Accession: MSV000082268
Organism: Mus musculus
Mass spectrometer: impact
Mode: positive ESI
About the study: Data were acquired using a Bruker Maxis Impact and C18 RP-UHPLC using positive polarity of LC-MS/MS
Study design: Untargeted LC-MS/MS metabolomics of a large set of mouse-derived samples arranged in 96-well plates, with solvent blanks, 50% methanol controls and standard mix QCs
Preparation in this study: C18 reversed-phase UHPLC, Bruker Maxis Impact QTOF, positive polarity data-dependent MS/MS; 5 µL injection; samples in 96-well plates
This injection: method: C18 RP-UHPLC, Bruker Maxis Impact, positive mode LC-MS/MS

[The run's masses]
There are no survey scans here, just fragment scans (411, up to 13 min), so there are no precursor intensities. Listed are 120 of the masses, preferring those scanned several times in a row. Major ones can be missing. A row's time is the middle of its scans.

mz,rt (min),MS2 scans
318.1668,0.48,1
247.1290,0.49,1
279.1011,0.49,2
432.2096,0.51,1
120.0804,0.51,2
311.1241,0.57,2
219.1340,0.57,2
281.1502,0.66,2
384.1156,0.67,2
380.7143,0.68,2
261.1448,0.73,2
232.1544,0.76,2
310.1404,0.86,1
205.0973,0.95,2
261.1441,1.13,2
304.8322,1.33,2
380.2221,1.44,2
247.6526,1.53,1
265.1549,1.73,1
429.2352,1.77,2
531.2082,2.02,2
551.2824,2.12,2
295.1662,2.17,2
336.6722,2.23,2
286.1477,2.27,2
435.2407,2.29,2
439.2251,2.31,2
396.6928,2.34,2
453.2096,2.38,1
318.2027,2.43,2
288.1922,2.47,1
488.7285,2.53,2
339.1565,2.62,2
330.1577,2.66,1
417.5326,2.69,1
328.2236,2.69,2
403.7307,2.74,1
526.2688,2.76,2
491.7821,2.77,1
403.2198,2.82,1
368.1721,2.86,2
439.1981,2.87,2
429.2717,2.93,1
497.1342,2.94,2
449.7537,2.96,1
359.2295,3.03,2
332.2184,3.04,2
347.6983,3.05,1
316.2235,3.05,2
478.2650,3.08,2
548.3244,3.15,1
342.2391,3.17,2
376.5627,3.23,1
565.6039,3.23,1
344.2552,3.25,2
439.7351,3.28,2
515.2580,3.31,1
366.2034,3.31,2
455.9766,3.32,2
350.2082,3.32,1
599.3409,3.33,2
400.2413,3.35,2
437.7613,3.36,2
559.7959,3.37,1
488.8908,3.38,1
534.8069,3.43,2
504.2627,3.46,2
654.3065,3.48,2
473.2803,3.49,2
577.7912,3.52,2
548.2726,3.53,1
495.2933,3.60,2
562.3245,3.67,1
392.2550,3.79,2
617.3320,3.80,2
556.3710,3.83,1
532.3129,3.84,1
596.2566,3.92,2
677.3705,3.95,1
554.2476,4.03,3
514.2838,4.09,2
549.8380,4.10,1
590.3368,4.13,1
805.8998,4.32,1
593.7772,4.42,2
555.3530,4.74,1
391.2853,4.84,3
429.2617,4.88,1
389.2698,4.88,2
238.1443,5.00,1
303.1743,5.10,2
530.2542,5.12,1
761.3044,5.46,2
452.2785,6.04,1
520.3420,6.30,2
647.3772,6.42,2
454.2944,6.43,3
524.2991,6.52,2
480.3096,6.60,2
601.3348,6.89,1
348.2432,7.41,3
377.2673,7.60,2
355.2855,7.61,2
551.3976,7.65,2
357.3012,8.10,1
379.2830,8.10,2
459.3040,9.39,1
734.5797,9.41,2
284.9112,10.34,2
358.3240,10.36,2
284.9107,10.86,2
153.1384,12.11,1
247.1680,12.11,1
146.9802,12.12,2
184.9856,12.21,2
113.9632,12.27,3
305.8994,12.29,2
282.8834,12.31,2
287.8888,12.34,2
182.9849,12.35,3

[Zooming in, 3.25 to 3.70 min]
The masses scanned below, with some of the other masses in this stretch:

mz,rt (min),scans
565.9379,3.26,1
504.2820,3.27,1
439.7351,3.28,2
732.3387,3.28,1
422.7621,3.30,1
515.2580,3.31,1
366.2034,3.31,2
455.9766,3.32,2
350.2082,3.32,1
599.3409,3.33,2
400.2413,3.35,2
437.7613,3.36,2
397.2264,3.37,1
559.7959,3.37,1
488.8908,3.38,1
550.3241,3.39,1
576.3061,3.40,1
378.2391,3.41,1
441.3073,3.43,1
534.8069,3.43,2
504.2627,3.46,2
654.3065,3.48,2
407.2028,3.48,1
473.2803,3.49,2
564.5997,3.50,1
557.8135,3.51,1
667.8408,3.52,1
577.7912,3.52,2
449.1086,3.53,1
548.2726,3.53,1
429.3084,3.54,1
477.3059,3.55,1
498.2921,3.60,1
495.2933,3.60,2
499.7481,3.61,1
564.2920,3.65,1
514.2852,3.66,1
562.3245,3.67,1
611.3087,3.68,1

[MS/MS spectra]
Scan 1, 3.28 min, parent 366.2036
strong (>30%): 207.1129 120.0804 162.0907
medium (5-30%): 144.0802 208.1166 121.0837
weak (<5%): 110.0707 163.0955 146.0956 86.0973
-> C18H28N3O5+; most likely C18H27N3O5 as [M+H]+. No structure assigned. Confidence 1.00. Likely class: Polypeptides.
Peaks:
m/z 207.1129 C11H15N2O2+
m/z 162.0907 C10H12NO+
m/z 146.0956 C10H12N+
m/z 144.0802 C10H10N+
m/z 110.0707 C5H8N3+
Chance of each structure for C18H27N3O5 [M+H]+:
0.23 Ser-Phe-Leu, CC(C)CC(NC(=O)C(Cc1ccccc1)NC(=O)C(N)CO)C(=O)O
0.15 Ser-Phe-Ile, CCC(C)C(NC(=O)C(Cc1ccccc1)NC(=O)C(N)CO)C(=O)O
0.62 none of these

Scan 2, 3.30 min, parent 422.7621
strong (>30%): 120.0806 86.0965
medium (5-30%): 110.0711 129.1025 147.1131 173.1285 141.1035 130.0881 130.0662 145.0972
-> Low-mass fragments fit 173.1285 C8H17N2O2+, 145.0972 C6H13N2O2+, 110.0711 C5H8N3+, 86.0965 C5H12N+.

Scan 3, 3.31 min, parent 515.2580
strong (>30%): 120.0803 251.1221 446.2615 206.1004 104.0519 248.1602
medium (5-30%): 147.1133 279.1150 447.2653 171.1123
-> Unknown.

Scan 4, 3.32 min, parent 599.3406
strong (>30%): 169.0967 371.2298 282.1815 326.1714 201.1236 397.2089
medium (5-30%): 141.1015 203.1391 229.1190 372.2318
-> C27H47N6O9+; most likely C27H46N6O9 as [M+H]+. No structure assigned. Confidence 0.99. Likely class: Polypeptides.
Peaks:
m/z 326.1714 C15H24N3O5+
m/z 282.1815 C14H24N3O3+
m/z 203.1391 C9H19N2O3+
m/z 201.1236 C9H17N2O3+
m/z 169.0967 C8H13N2O2+
m/z 141.1015 C7H13N2O+

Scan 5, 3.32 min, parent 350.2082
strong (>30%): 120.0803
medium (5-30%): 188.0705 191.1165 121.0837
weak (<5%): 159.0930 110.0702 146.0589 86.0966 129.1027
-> Tentatively Ala-Phe-Leu, CC(C)CC(NC(=O)C(Cc1ccccc1)NC(=O)C(C)N)C(=O)O or a related isomer (C18H27N3O4, [M+H]+). Confidence 0.52.
Peaks:
m/z 188.0705 C11H10NO2+
m/z 146.0589 C9H8NO+
m/z 110.0702 C5H8N3+
m/z 86.0966 C5H12N+
Chance of each structure for C18H27N3O4 [M+H]+:
0.06 Ala-Phe-Leu, CC(C)CC(NC(=O)C(Cc1ccccc1)NC(=O)C(C)N)C(=O)O
0.04 Ala-Phe-Ile, CCC(C)C(NC(=O)C(Cc1ccccc1)NC(=O)C(C)N)C(=O)O
0.90 none of these

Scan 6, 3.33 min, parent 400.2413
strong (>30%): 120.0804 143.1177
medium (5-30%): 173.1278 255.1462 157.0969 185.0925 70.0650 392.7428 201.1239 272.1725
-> Low-mass fragments fit 157.0969 C7H13N2O2+, 143.1177 C7H15N2O+, 70.0650 C4H8N+.

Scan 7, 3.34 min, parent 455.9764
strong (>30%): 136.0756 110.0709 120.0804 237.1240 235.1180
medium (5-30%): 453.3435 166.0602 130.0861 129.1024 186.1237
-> Low-mass fragments fit 136.0756 C8H10NO+, 130.0861 C6H12NO2+, 110.0709 C5H8N3+.

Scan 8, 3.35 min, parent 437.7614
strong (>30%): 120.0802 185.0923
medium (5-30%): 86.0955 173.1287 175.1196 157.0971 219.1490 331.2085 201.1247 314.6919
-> Low-mass fragments fit 157.0971 C7H13N2O2+.

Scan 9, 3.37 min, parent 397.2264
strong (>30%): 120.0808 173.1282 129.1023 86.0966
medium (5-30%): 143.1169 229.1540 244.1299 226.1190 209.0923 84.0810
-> Low-mass fragments fit 173.1282 C8H17N2O2+, 86.0966 C5H12N+, 84.0810 C5H10N+.

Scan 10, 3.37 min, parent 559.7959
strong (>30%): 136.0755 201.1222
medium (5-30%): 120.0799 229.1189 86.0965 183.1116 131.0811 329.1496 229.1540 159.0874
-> Low-mass fragments fit 136.0755 C8H10NO+, 131.0811 C5H11N2O2+, 86.0965 C5H12N+.

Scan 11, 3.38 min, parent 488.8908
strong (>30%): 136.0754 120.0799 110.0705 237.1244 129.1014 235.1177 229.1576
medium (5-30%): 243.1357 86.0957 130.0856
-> Low-mass fragments fit 136.0754 C8H10NO+, 110.0705 C5H8N3+, 86.0957 C5H12N+.

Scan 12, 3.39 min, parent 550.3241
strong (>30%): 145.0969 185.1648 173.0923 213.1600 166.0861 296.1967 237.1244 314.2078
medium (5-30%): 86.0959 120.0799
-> C27H44N5O7+; most likely C27H43N5O7 as [M+H]+. No structure assigned. Confidence 0.99. Likely class: Carboxylic acids and derivatives.
Peaks:
m/z 314.2078 C15H28N3O4+
m/z 296.1967 C15H26N3O3+
m/z 213.1600 C11H21N2O2+
m/z 185.1648 C10H21N2O+
m/z 173.0923 C7H13N2O3+
m/z 166.0861 C9H12NO2+
m/z 145.0969 C6H13N2O2+
m/z 86.0959 C5H12N+
Chance of each structure for C27H43N5O7 [M+H]+:
0.14 CC(C)CC(NC(=O)C(N)C(C)C)C(=O)NC(C(=O)NC(C)C(=O)NC(Cc1ccccc1)C(=O)O)C(C)O (in silico)
0.86 none of these

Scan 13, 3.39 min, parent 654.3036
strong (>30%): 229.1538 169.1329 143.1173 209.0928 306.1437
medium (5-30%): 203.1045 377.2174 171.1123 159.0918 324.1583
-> Low-mass fragments fit 159.0918 C10H11N2+.

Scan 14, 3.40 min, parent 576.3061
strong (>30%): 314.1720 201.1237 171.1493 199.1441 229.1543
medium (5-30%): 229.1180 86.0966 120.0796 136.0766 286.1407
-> C25H46N5O8S+; most likely C25H45N5O8S as [M+H]+. No structure assigned. Confidence 0.96. Likely class: Carboxylic acids and derivatives.
Peaks:
m/z 229.1543 C11H21N2O3+
m/z 229.1180 C10H17N2O4+
m/z 201.1237 C9H17N2O3+
m/z 199.1441 C10H19N2O2+
m/z 171.1493 C9H19N2O+
m/z 86.0966 C5H12N+
Chance of each structure for C25H45N5O8S [M+H]+:
0.09 CSCCC(NC(=O)C(CC(C)C)NC(=O)C(CC(=O)O)NC(=O)C(NC(=O)C(N)C(C)C)C(C)C)C(=O)O (in silico)
0.05 CCC(C)C(NC(=O)C(CC(=O)O)NC(=O)C(NC(=O)C(N)C(C)C)C(C)C)C(=O)NC(CCSC)C(=O)O (in silico)
0.86 none of these

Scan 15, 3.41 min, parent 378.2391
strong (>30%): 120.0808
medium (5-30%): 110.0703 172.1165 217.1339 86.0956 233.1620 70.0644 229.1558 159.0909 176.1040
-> Tentatively Phe-Leu-Val, CC(C)CC(NC(=O)C(N)Cc1ccccc1)C(=O)NC(C(=O)O)C(C)C or a related isomer (C20H31N3O4, [M+H]+). Confidence 0.52.
Peaks:
m/z 217.1339 C13H17N2O+
m/z 159.0909 C10H11N2+
m/z 110.0703 C5H8N3+
m/z 86.0956 C5H12N+
m/z 70.0644 C4H8N+

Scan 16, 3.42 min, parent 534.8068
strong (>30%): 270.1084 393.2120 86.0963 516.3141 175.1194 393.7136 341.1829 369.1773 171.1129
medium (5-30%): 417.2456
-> Low-mass fragments fit 86.0963 C5H12N+.

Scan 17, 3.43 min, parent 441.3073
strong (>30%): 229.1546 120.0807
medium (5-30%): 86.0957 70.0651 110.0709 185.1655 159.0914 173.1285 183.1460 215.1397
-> C22H41N4O5+; most likely C22H40N4O5 as [M+H]+. No structure assigned. Confidence 0.94.
Peaks:
m/z 229.1546 C11H21N2O3+
m/z 215.1397 C10H19N2O3+
m/z 185.1655 C10H21N2O+
m/z 173.1285 C8H17N2O2+
m/z 159.0914 C10H11N2+
m/z 110.0709 C5H8N3+
m/z 86.0957 C5H12N+
m/z 70.0651 C4H8N+

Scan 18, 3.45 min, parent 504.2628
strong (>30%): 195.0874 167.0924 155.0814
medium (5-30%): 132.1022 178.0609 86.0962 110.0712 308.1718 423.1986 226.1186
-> Low-mass fragments fit 167.0924 C7H11N4O+, 155.0814 C7H11N2O2+, 132.1022 C6H14NO2+, 110.0712 C5H8N3+, 86.0962 C5H12N+.

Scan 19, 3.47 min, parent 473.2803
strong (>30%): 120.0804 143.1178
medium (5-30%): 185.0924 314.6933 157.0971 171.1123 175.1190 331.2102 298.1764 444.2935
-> C22H41N4O5S+; most likely C22H40N4O5S as [M+H]+. No structure assigned. This scan alone may not settle the call. Confidence 0.79.
Peaks:
m/z 298.1764 C14H24N3O4+
m/z 185.0924 C8H13N2O3+
m/z 175.1190 C6H15N4O2+
m/z 171.1123 C8H15N2O2+
m/z 157.0971 C7H13N2O2+
m/z 143.1178 C7H15N2O+

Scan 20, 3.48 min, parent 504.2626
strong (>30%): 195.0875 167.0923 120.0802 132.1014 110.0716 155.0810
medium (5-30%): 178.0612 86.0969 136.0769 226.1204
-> Low-mass fragments fit 86.0969 C5H12N+.

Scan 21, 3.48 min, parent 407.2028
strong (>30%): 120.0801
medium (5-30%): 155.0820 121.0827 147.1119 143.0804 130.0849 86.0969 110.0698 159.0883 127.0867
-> Low-mass fragments fit 147.1119 C6H15N2O2+, 127.0867 C6H11N2O+, 86.0969 C5H12N+.

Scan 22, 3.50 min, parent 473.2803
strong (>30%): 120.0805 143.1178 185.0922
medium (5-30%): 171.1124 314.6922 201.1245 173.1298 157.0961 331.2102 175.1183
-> C22H41N4O5S+; most likely C22H40N4O5S as [M+H]+. No structure assigned. This scan alone may not settle the call. Confidence 0.81.
Peaks:
m/z 185.0922 C8H13N2O3+
m/z 175.1183 C6H15N4O2+
m/z 171.1124 C8H15N2O2+
m/z 157.0961 C7H13N2O2+
m/z 143.1178 C7H15N2O+

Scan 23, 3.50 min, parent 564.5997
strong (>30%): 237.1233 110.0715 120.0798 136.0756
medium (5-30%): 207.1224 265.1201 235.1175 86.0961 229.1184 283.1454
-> Low-mass fragments fit 136.0756 C8H10NO+, 86.0961 C5H12N+.

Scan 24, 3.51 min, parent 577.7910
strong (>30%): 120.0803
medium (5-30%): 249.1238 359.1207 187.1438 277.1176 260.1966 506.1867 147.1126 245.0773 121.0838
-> Low-mass fragments fit 147.1126 C6H15N2O2+.

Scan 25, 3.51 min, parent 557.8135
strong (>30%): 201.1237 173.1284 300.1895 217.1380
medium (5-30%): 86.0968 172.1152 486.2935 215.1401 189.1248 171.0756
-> Low-mass fragments fit 173.1284 C8H17N2O2+, 171.0756 C7H11N2O3+, 86.0968 C5H12N+.

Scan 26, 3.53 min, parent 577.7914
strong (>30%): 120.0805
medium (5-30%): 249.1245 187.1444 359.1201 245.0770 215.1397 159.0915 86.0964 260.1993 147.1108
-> Low-mass fragments fit 159.0915 C10H11N2+, 86.0964 C5H12N+.

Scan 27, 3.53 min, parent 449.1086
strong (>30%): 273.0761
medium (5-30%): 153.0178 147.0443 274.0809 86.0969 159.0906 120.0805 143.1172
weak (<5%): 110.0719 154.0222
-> Ion formula C21H21O11+; adduct and structure open. Confidence 0.97. Likely class: Flavonoids. This scan alone may not settle the call.
Peaks:
m/z 273.0761 C15H13O5+
m/z 153.0178 C7H5O4+
m/z 147.0443 C9H7O2+

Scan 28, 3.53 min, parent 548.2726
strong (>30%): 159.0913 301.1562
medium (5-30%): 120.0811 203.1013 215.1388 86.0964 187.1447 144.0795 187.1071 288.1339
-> C26H38N5O8+; most likely C26H37N5O8 as [M+H]+. No structure assigned. Confidence 0.94. Likely class: Polypeptides.
Peaks:
m/z 301.1562 C20H19N3+•
m/z 288.1339 C15H18N3O3+
m/z 215.1388 C10H19N2O3+
m/z 187.1447 C9H19N2O2+
m/z 187.1071 C8H15N2O3+
m/z 159.0913 C10H11N2+
m/z 86.0964 C5H12N+

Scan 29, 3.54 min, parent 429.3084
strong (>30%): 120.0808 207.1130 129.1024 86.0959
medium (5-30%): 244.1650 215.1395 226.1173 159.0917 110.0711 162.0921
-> C21H41N4O5+; most likely C21H40N4O5 as [M+H]+. No structure assigned. This scan alone may not settle the call. Confidence 0.83.
Peaks:
m/z 244.1650 C11H22N3O3+
m/z 226.1173 C10H16N3O3+
m/z 215.1395 C10H19N2O3+
m/z 207.1130 C11H15N2O2+
m/z 159.0917 C10H11N2+
m/z 110.0711 C5H8N3+
m/z 86.0959 C5H12N+

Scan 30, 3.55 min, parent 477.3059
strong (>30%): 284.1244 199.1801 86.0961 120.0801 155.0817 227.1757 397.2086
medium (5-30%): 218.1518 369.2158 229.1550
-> Low-mass fragments fit 86.0961 C5H12N+.

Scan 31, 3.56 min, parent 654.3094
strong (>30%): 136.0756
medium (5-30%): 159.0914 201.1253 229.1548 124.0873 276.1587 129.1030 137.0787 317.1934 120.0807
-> Low-mass fragments fit 159.0914 C10H11N2+, 136.0756 C8H10NO+.

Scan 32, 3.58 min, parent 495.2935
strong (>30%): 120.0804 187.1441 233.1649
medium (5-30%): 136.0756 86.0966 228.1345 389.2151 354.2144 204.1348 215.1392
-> Low-mass fragments fit 136.0756 C8H10NO+, 86.0966 C5H12N+.

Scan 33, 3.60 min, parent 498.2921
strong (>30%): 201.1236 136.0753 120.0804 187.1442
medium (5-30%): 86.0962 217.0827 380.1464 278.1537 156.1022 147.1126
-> Ion formula probably C26H44NO6S+. This scan alone may not settle the call. Some main peaks are unassigned, so the spectrum may be mixed.

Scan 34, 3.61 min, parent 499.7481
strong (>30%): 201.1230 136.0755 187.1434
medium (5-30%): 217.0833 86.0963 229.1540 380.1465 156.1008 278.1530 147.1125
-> Low-mass fragments fit 147.1125 C6H15N2O2+, 136.0755 C8H10NO+, 86.0963 C5H12N+.

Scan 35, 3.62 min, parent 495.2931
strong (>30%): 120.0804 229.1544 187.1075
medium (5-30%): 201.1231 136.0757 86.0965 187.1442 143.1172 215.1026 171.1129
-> Low-mass fragments fit 136.0757 C8H10NO+, 86.0965 C5H12N+.

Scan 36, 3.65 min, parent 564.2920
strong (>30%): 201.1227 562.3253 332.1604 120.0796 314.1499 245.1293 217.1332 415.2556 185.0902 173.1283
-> Low-mass fragments fit 173.1283 C8H17N2O2+.

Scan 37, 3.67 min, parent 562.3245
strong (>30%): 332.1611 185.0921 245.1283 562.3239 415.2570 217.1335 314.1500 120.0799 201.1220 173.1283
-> C28H44N5O7+; most likely C28H43N5O7 as [M+H]+. No structure assigned. Confidence 0.99. Likely class: Polypeptides.
Peaks:
m/z 562.3239 C28H44N5O7+ (precursor)
m/z 314.1500 C17H20N3O3+
m/z 245.1283 C14H17N2O2+
m/z 217.1335 C13H17N2O+
m/z 185.0921 C8H13N2O3+
m/z 173.1283 C8H17N2O2+
Chance of each structure for C28H43N5O7 [M+H]+:
0.07 CCC(C)C(NC(=O)C(CO)NC(=O)C1CCCN1C(=O)C(N)Cc1ccccc1)C(=O)NC(C(=O)O)C(C)C (in silico)
0.05 CC(C)CC(NC(=O)C(CO)NC(=O)C1CCCN1C(=O)C(N)Cc1ccccc1)C(=O)NC(C(=O)O)C(C)C (in silico)
0.88 none of these

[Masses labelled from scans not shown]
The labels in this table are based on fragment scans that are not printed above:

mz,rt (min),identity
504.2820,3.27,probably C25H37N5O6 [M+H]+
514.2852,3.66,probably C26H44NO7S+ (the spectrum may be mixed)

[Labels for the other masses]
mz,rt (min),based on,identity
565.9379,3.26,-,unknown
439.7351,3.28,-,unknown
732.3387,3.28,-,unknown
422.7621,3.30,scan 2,unknown
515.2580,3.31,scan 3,unknown
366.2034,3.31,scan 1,probably C18H27N3O5 [M+H]+
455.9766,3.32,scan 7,unknown
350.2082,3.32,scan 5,"tentatively Ala-Phe-Leu or an isomer, C18H27N3O4 [M+H]+"
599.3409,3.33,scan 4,probably C27H46N6O9 [M+H]+
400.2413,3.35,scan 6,unknown
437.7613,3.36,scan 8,unknown
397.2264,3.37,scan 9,unknown
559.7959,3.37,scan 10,unknown
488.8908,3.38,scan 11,unknown
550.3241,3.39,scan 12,probably C27H43N5O7 [M+H]+
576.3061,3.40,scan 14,probably C25H45N5O8S [M+H]+
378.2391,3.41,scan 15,"tentatively Phe-Leu-Val or an isomer, C20H31N3O4 [M+H]+"
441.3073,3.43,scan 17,probably C22H40N4O5 [M+H]+
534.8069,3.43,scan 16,unknown
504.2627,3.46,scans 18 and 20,unknown
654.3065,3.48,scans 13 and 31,unknown
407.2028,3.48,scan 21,unknown
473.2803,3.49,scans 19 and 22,probably C22H40N4O5S [M+H]+
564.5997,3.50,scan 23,unknown
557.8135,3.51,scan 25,unknown
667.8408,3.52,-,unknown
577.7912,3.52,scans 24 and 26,unknown
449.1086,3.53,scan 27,probably C21H21O11+
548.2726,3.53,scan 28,probably C26H37N5O8 [M+H]+
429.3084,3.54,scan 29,probably C21H40N4O5 [M+H]+
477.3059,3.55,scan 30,unknown
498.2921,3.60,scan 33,tentatively C26H44NO6S+ (the spectrum may be mixed)
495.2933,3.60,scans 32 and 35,unknown
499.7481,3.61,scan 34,unknown
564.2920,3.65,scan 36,unknown
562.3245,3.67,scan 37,probably C28H43N5O7 [M+H]+
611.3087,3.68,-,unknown